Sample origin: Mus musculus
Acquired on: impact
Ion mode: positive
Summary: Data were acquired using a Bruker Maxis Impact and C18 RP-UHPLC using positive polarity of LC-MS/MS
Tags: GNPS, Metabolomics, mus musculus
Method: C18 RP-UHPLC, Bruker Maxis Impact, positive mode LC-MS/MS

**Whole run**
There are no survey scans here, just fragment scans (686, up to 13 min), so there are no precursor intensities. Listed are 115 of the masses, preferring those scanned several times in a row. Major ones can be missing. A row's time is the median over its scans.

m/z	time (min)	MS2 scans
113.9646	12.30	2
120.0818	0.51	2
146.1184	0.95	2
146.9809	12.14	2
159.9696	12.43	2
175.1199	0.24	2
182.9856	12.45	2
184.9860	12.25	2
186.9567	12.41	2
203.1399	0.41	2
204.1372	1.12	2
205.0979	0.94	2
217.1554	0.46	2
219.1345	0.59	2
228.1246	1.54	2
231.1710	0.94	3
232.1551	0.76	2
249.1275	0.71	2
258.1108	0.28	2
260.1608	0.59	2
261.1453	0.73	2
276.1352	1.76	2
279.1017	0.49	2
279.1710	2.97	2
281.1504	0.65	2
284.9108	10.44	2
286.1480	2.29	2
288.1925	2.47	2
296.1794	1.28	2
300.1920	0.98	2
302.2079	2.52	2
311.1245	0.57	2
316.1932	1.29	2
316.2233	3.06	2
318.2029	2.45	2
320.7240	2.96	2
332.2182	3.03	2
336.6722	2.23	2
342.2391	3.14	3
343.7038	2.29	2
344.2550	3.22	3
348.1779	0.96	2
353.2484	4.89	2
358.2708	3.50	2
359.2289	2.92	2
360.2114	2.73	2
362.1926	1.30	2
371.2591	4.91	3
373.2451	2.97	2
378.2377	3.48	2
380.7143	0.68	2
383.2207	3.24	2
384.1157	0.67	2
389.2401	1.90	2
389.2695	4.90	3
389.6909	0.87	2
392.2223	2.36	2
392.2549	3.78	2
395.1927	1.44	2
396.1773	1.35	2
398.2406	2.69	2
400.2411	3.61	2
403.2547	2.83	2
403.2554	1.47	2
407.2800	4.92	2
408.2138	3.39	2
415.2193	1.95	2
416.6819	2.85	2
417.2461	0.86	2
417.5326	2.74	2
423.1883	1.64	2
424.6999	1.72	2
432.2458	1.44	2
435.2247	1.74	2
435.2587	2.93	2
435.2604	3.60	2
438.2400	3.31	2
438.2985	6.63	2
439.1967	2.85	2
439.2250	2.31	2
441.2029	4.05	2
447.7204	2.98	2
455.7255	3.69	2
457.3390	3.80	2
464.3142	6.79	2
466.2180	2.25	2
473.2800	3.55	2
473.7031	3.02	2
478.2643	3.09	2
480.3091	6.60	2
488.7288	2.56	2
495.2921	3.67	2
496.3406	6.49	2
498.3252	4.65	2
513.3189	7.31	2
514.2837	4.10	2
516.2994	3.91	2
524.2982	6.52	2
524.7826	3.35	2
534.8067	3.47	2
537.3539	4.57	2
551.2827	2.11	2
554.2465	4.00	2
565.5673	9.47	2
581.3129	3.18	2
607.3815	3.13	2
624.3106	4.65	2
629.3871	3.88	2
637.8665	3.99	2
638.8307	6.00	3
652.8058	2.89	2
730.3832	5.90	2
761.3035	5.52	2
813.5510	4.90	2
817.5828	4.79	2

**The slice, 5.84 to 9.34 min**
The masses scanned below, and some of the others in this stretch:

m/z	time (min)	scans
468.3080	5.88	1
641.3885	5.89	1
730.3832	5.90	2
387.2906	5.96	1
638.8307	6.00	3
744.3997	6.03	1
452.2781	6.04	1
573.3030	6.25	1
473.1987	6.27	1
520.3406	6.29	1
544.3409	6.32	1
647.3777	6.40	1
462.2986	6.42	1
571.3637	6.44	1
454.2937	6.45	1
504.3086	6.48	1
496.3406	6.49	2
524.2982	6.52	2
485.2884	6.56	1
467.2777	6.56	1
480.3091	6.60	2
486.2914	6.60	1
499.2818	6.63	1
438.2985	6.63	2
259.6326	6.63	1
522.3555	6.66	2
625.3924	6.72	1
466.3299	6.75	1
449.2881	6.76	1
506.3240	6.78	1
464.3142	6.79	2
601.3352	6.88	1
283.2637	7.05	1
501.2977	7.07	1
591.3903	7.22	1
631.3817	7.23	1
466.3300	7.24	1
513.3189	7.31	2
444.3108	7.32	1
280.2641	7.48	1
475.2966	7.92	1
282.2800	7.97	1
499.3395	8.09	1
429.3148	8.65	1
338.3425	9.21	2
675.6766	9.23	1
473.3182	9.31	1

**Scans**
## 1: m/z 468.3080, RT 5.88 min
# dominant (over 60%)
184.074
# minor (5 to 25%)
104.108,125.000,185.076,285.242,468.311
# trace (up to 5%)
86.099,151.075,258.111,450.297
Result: Lipid: LPC 14:0 (C22H46NO7P, [M+H]+).
Fragment ions: 104.108 C5H14NO+ | 125.000 C2H6O4P+ | 184.074 C5H15NO4P+ | 468.311 C22H47NO7P+ (precursor)

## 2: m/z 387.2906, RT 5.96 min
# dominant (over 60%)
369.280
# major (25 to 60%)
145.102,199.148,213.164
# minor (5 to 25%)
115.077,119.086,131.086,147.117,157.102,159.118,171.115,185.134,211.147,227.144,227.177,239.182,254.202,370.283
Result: C25H42O5, seen as [M+H-2H2O]+; assigned to Cholic Acid, Methyl Ester, COC(=O)CCC(C)C1CCC2C3C(O)CC4CC(O)CCC4(C)C3CC(O)C12C.
Fragment ions: 115.077 C6H11O2+ (piece *C(C)CCC(=O)OC) | 119.086 C9H11+ | 131.086 C10H11+ | 145.102 C11H13+ | 147.117 C11H15+ | 157.102 C12H13+ | 159.118 C12H15+ | 185.134 C14H17+ | 199.148 C15H19+ | 213.164 C16H21+ | 227.144 C16H19O+ | 369.280 C25H37O2+ (H2O lost)
Structure candidates for C25H42O5 [M+H-2H2O]+, most likely first: Cholic Acid, Methyl Ester, COC(=O)CCC(C)C1CCC2C3C(O)CC4CC(O)CCC4(C)C3CC(O)C12C, p=0.93 | other, p=0.07

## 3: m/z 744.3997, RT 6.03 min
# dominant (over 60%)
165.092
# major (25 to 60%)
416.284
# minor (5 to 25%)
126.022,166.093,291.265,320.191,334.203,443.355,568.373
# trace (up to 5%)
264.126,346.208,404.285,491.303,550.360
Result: Ion C37H62NO12S+, likely [M+H]+ of C37H61NO12S; structure open.
Fragment ions: 126.022 C2H8NO3S+ | 165.092 C10H13O2+ | 320.191 C15H30NO4S+ | 334.203 C19H28NO4+ | 346.208 C17H32NO4S+ | 416.284 C22H42NO4S+ | 443.355 C29H47O3+ | 491.303 C28H43O7+ | 568.373 C27H54NO11+
Structure candidates for C37H61NO12S [M+H]+, most likely first: Cc1c(C)c2c(c(C)c1OC1OC(C(=O)O)C(O)C(O)C1O)CCC(C)(CCCC(C)CCCC(C)CCCC(C)C(=O)NCCS(=O)(=O)O)O2 (in silico), p=0.21 | other, p=0.79

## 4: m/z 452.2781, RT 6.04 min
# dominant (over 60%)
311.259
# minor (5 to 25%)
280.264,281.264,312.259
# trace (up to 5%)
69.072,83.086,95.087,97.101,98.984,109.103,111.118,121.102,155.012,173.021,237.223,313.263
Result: LPE 16:1, C21H42NO7P, [M+H]+; lysophosphatidylethanolamine by its class-specific fragments. Double-bond position and branching are not determined.
Fragment ions: 237.223 C16H29O+ | 280.264 C18H34NO+ | 311.259 C19H35O3+

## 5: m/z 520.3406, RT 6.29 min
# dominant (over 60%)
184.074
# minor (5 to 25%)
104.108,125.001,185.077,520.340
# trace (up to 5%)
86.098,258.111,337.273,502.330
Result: Level 3: LPC 18:2 | C26H50NO7P | [M+H]+.
Fragment ions: 104.108 C5H14NO+ | 125.001 C2H6O4P+ | 184.074 C5H15NO4P+ | 502.330 C26H49NO6P+ (H2O lost) | 520.340 C26H51NO7P+ (precursor)

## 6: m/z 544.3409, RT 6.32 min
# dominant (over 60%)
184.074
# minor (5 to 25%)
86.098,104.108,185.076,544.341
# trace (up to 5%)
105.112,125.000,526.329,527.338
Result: Fragments are those of a lysophosphatidylcholine. Mass fits LPC 20:4, C28H50NO7P, as [M+H]+. Double-bond position and branching are not determined.
Fragment ions: 104.108 C5H14NO+ | 125.000 C2H6O4P+ | 184.074 C5H15NO4P+

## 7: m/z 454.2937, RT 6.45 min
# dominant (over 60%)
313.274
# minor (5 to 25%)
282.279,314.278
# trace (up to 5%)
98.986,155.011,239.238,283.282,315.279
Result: LPE 16:0, C21H44NO7P, [M+H]+; lysophosphatidylethanolamine by its class-specific fragments.
Fragment ions: 155.011 C3H8O5P+ | 282.279 C18H36NO+ | 313.274 C19H37O3+

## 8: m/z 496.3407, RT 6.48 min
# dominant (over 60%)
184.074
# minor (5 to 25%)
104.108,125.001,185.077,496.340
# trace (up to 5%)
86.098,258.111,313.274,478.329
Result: lysophosphatidylcholine; LPC 16:0; C24H50NO7P; [M+H]+.
Fragment ions: 104.108 C5H14NO+ | 125.001 C2H6O4P+ | 184.074 C5H15NO4P+ | 496.340 C24H51NO7P+ (precursor)

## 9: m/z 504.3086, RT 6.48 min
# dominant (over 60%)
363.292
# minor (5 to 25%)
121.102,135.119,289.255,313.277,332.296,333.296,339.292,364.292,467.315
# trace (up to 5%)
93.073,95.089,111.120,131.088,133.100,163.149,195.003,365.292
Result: Fragments are those of a lysophosphatidylethanolamine. Mass fits LPE 20:3, C25H46NO7P, as [M+H]+.
Fragment ions: 121.102 C9H13+ | 289.255 C20H33O+ | 332.296 C22H38NO+ | 339.292 C21H39O3+ | 363.292 C23H39O3+

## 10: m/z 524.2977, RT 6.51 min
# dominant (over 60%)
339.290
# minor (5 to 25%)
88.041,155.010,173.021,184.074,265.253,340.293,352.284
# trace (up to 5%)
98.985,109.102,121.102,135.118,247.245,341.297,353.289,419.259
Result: Level 3: C24H46NO9P | [M+H]+ | LPS 18:1 or isomer.
Fragment ions: 98.985 H4O4P+ | 109.102 C8H13+ | 121.102 C9H13+ | 155.010 C3H8O5P+ | 173.021 C3H10O6P+ | 265.253 C18H33O+ | 339.290 C21H39O3+ | 419.259 C21H40O6P+

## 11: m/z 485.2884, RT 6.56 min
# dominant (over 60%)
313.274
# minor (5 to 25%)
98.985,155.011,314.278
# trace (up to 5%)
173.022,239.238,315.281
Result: Lipid LPG 16:0 (C22H45O9P, [M+H]+), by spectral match. The spectrum gives chain length, not branching or attachment site.
Fragment ions: 155.011 C3H8O5P+ | 173.022 C3H10O6P+ | 239.238 C16H31O+ | 313.274 C19H37O3+

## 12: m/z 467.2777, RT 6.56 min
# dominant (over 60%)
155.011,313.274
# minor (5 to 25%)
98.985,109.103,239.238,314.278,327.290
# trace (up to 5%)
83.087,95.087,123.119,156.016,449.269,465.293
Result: Comes out with scan 11, and the two masses fit one molecule, C22H45O9P, as [M+H]+ there and [M+H-H2O]+ here. So this ion is probably C22H44O8P+.
Fragment ions: 95.087 C7H11+ | 98.985 H4O4P+ | 155.011 C3H8O5P+ | 239.238 C16H31O+ | 313.274 C19H37O3+ | 327.290 C20H39O3+

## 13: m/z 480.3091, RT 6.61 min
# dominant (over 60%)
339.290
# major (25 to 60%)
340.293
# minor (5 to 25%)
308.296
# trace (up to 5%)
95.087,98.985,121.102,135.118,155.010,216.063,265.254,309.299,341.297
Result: Lipid: LPE 18:1 (C23H46NO7P, [M+H]+).
Fragment ions: 308.296 C20H38NO+ | 339.290 C21H39O3+

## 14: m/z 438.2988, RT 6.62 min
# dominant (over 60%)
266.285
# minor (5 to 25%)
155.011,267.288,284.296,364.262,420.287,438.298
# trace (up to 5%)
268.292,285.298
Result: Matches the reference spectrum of LPE O-16:1: C21H44NO6P, ion [M+H]+. Belongs to ether lysophosphatidylethanolamine.
Fragment ions: 155.011 C3H8O5P+ | 266.285 C18H36N+ | 284.296 C18H38NO+ | 364.262 C18H39NO4P+ (C3H6O2 lost) | 438.298 C21H45NO6P+ (precursor)

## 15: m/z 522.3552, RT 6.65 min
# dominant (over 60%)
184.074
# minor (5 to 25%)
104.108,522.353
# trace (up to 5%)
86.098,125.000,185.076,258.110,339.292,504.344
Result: Level 3: LPC 18:1 | C26H52NO7P | [M+H]+.
Fragment ions: 104.108 C5H14NO+ | 125.000 C2H6O4P+ | 184.074 C5H15NO4P+ | 339.292 C21H39O3+ | 522.353 C26H53NO7P+ (precursor)

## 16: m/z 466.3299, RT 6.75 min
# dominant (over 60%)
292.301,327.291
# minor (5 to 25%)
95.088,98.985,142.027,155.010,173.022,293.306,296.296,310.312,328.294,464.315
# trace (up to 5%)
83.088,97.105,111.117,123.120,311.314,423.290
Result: Ion C23H49NO6P+, likely [M+H]+ of C23H48NO6P; structure open.
Fragment ions: 98.985 H4O4P+ | 111.117 C8H15+ | 142.027 C2H9NO4P+ | 155.010 C3H8O5P+ | 173.022 C3H10O6P+ | 292.301 C20H38N+ | 296.296 C19H38NO+ | 310.312 C20H40NO+ | 327.291 C20H39O3+

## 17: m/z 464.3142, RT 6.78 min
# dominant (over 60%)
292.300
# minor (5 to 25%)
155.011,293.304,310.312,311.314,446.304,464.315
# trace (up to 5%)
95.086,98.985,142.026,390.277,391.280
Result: Ion C23H47NO6P+, likely [M+H]+ of C23H46NO6P; structure open. Class: Glycerophospholipids.
Fragment ions: 155.011 C3H8O5P+ | 292.300 C20H38N+ | 310.312 C20H40NO+ | 390.277 C20H41NO4P+ (C3H6O2 lost) | 446.304 C23H45NO5P+ (H2O lost) | 464.315 C23H47NO6P+ (precursor)
Structure candidates for C23H46NO6P [M+H]+, most likely first: CCCCCC=CCC=CCCCCCCCCNCCOP(=O)(O)OCC(O)CO (in silico), p=0.14 | other, p=0.86

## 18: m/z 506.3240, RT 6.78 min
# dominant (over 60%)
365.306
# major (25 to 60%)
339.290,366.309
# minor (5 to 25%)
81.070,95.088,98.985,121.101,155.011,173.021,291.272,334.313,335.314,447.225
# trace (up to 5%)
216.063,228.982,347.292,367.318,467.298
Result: [M+H]+ of LPE 20:2, C25H48NO7P (rule-based lipid annotation).
Fragment ions: 81.070 C6H9+ | 98.985 H4O4P+ | 155.011 C3H8O5P+ | 173.021 C3H10O6P+ | 334.313 C22H40NO+ | 339.290 C21H39O3+ | 365.306 C23H41O3+

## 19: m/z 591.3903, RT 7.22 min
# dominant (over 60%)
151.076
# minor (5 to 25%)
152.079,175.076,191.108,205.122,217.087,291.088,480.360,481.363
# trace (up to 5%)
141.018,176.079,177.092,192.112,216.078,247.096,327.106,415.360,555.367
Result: The ion is C34H55O8+.
Fragment ions: 151.076 C9H11O2+ | 175.076 C11H11O2+ | 177.092 C11H13O2+ | 191.108 C12H15O2+ | 217.087 C13H13O3+ | 291.088 C15H15O6+

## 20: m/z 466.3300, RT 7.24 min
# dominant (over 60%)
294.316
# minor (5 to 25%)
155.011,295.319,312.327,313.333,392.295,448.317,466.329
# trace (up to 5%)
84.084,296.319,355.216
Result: Ion C23H49NO6P+, likely [M+H]+ of C23H48NO6P; structure open. Class: Glycerophospholipids.
Fragment ions: 155.011 C3H8O5P+ | 294.316 C20H40N+ | 312.327 C20H42NO+ | 392.295 C20H43NO4P+ (C3H6O2 lost) | 466.329 C23H49NO6P+ (precursor)
Structure candidates for C23H48NO6P [M+H]+, most likely first: CCCCCCCCC=CCCCCCCCCNCCOP(=O)(O)OCC(O)CO (in silico), p=0.09 | other, p=0.91

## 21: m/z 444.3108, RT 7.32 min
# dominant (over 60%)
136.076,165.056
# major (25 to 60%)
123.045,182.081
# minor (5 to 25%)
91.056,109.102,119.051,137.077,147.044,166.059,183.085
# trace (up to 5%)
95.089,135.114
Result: [M+H]+ of FA 18:2 amide of tyrosine, C27H41NO4; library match, given at the level the spectrum supports. Double-bond position and branching are not determined. Class: N-acyl amide.
Fragment ions: 109.102 C8H13+ | 123.045 C7H7O2+ | 147.044 C9H7O2+ | 165.056 C9H9O3+ | 182.081 C9H12NO3+

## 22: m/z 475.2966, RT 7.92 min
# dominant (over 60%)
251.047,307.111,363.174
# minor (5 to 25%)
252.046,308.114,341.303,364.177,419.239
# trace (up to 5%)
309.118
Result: Ion C28H44O4P+, likely [M+H]+ of C28H43O4P; structure open. Class: Organic phosphoric acids and derivatives.
Fragment ions: 251.047 C12H12O4P+ | 307.111 C16H20O4P+ | 363.174 C20H28O4P+ | 419.239 C24H36O4P+ (C4H8 lost)

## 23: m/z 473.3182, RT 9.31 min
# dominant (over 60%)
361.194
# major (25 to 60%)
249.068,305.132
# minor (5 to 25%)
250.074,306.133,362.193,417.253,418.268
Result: Ion C29H46O3P+, likely [M+H]+ of C29H45O3P; structure open. Class: Benzene and substituted derivatives.
Fragment ions: 249.068 C13H14O3P+ | 305.132 C17H22O3P+ | 361.194 C21H30O3P+
Structure candidates for C29H45O3P [M+H]+, most likely first: CC(C)(C)c1ccc(OP(C)(=O)Oc2ccc(C(C)(C)C)cc2C(C)(C)C)c(C(C)(C)C)c1, p=0.25 | bis(2,4-ditert-butylphenyl) methyl phosphite, COP(Oc1ccc(C(C)(C)C)cc1C(C)(C)C)Oc1ccc(C(C)(C)C)cc1C(C)(C)C, p=0.14 | Cc1cc(C(C)(C)C)c(OP(O)Oc2ccc(C(C)(C)C)cc2C(C)(C)C)c(C(C)(C)C)c1, p=0.11 | other, p=0.50

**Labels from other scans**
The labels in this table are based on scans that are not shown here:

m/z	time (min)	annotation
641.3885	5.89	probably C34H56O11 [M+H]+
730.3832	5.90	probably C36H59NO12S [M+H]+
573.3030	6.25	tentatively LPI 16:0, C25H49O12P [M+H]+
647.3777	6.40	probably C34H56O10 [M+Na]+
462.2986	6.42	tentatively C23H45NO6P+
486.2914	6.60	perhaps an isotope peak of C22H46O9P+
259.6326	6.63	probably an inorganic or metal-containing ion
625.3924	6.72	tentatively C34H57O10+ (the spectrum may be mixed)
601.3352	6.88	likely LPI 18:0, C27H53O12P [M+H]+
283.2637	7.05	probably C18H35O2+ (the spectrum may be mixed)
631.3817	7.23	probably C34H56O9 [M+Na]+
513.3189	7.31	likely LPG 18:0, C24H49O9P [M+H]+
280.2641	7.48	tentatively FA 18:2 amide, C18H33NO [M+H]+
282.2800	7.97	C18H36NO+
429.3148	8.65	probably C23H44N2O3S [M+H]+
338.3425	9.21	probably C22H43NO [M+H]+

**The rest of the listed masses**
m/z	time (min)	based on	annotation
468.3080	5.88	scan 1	LPC 14:0, C22H46NO7P [M+H]+
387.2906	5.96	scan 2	Cholic Acid, Methyl Ester, C25H42O5 [M+H-2H2O]+
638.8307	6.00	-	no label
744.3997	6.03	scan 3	probably C37H61NO12S [M+H]+
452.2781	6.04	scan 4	LPE 16:1, C21H42NO7P [M+H]+
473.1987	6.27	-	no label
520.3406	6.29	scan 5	LPC 18:2, C26H50NO7P [M+H]+
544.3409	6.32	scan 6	LPC 20:4, C28H50NO7P [M+H]+
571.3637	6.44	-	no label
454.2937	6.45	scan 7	LPE 16:0, C21H44NO7P [M+H]+
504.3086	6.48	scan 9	LPE 20:3, C25H46NO7P [M+H]+
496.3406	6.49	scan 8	LPC 16:0, C24H50NO7P [M+H]+
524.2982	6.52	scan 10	tentatively LPS 18:1 or an isomer, C24H46NO9P [M+H]+
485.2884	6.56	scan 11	putatively LPG 16:0, C22H45O9P [M+H]+
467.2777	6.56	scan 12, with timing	probably [M+H-H2O]+ of the molecule that gives 485.2884 (putatively LPG 16:0)
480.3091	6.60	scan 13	LPE 18:1, C23H46NO7P [M+H]+
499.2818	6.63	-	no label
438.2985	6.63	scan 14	putatively LPE O-16:1, C21H44NO6P [M+H]+
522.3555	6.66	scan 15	LPC 18:1, C26H52NO7P [M+H]+
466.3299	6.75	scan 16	probably C23H48NO6P [M+H]+
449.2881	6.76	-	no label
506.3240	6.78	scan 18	LPE 20:2, C25H48NO7P [M+H]+
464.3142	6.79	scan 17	probably C23H46NO6P [M+H]+
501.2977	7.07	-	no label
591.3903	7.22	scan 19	C34H55O8+
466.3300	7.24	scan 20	probably C23H48NO6P [M+H]+
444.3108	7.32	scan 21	putatively FA 18:2 amide of tyrosine, C27H41NO4 [M+H]+
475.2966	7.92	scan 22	probably C28H43O4P [M+H]+
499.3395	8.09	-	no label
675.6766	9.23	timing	probably [2M+H]+ of the molecule that gives 338.3425 (C22H43NO)
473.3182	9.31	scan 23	probably C29H45O3P [M+H]+

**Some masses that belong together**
- At 6.56 min, 2 masses probably come from one molecule, putatively LPG 16:0 (C22H45O9P): 485.2884 [M+H]+ and 467.2777 [M+H-H2O]+.
- At 9.21 min, 2 masses probably come from one molecule, C22H43NO: 338.3425 [M+H]+ and 675.6766 [2M+H]+.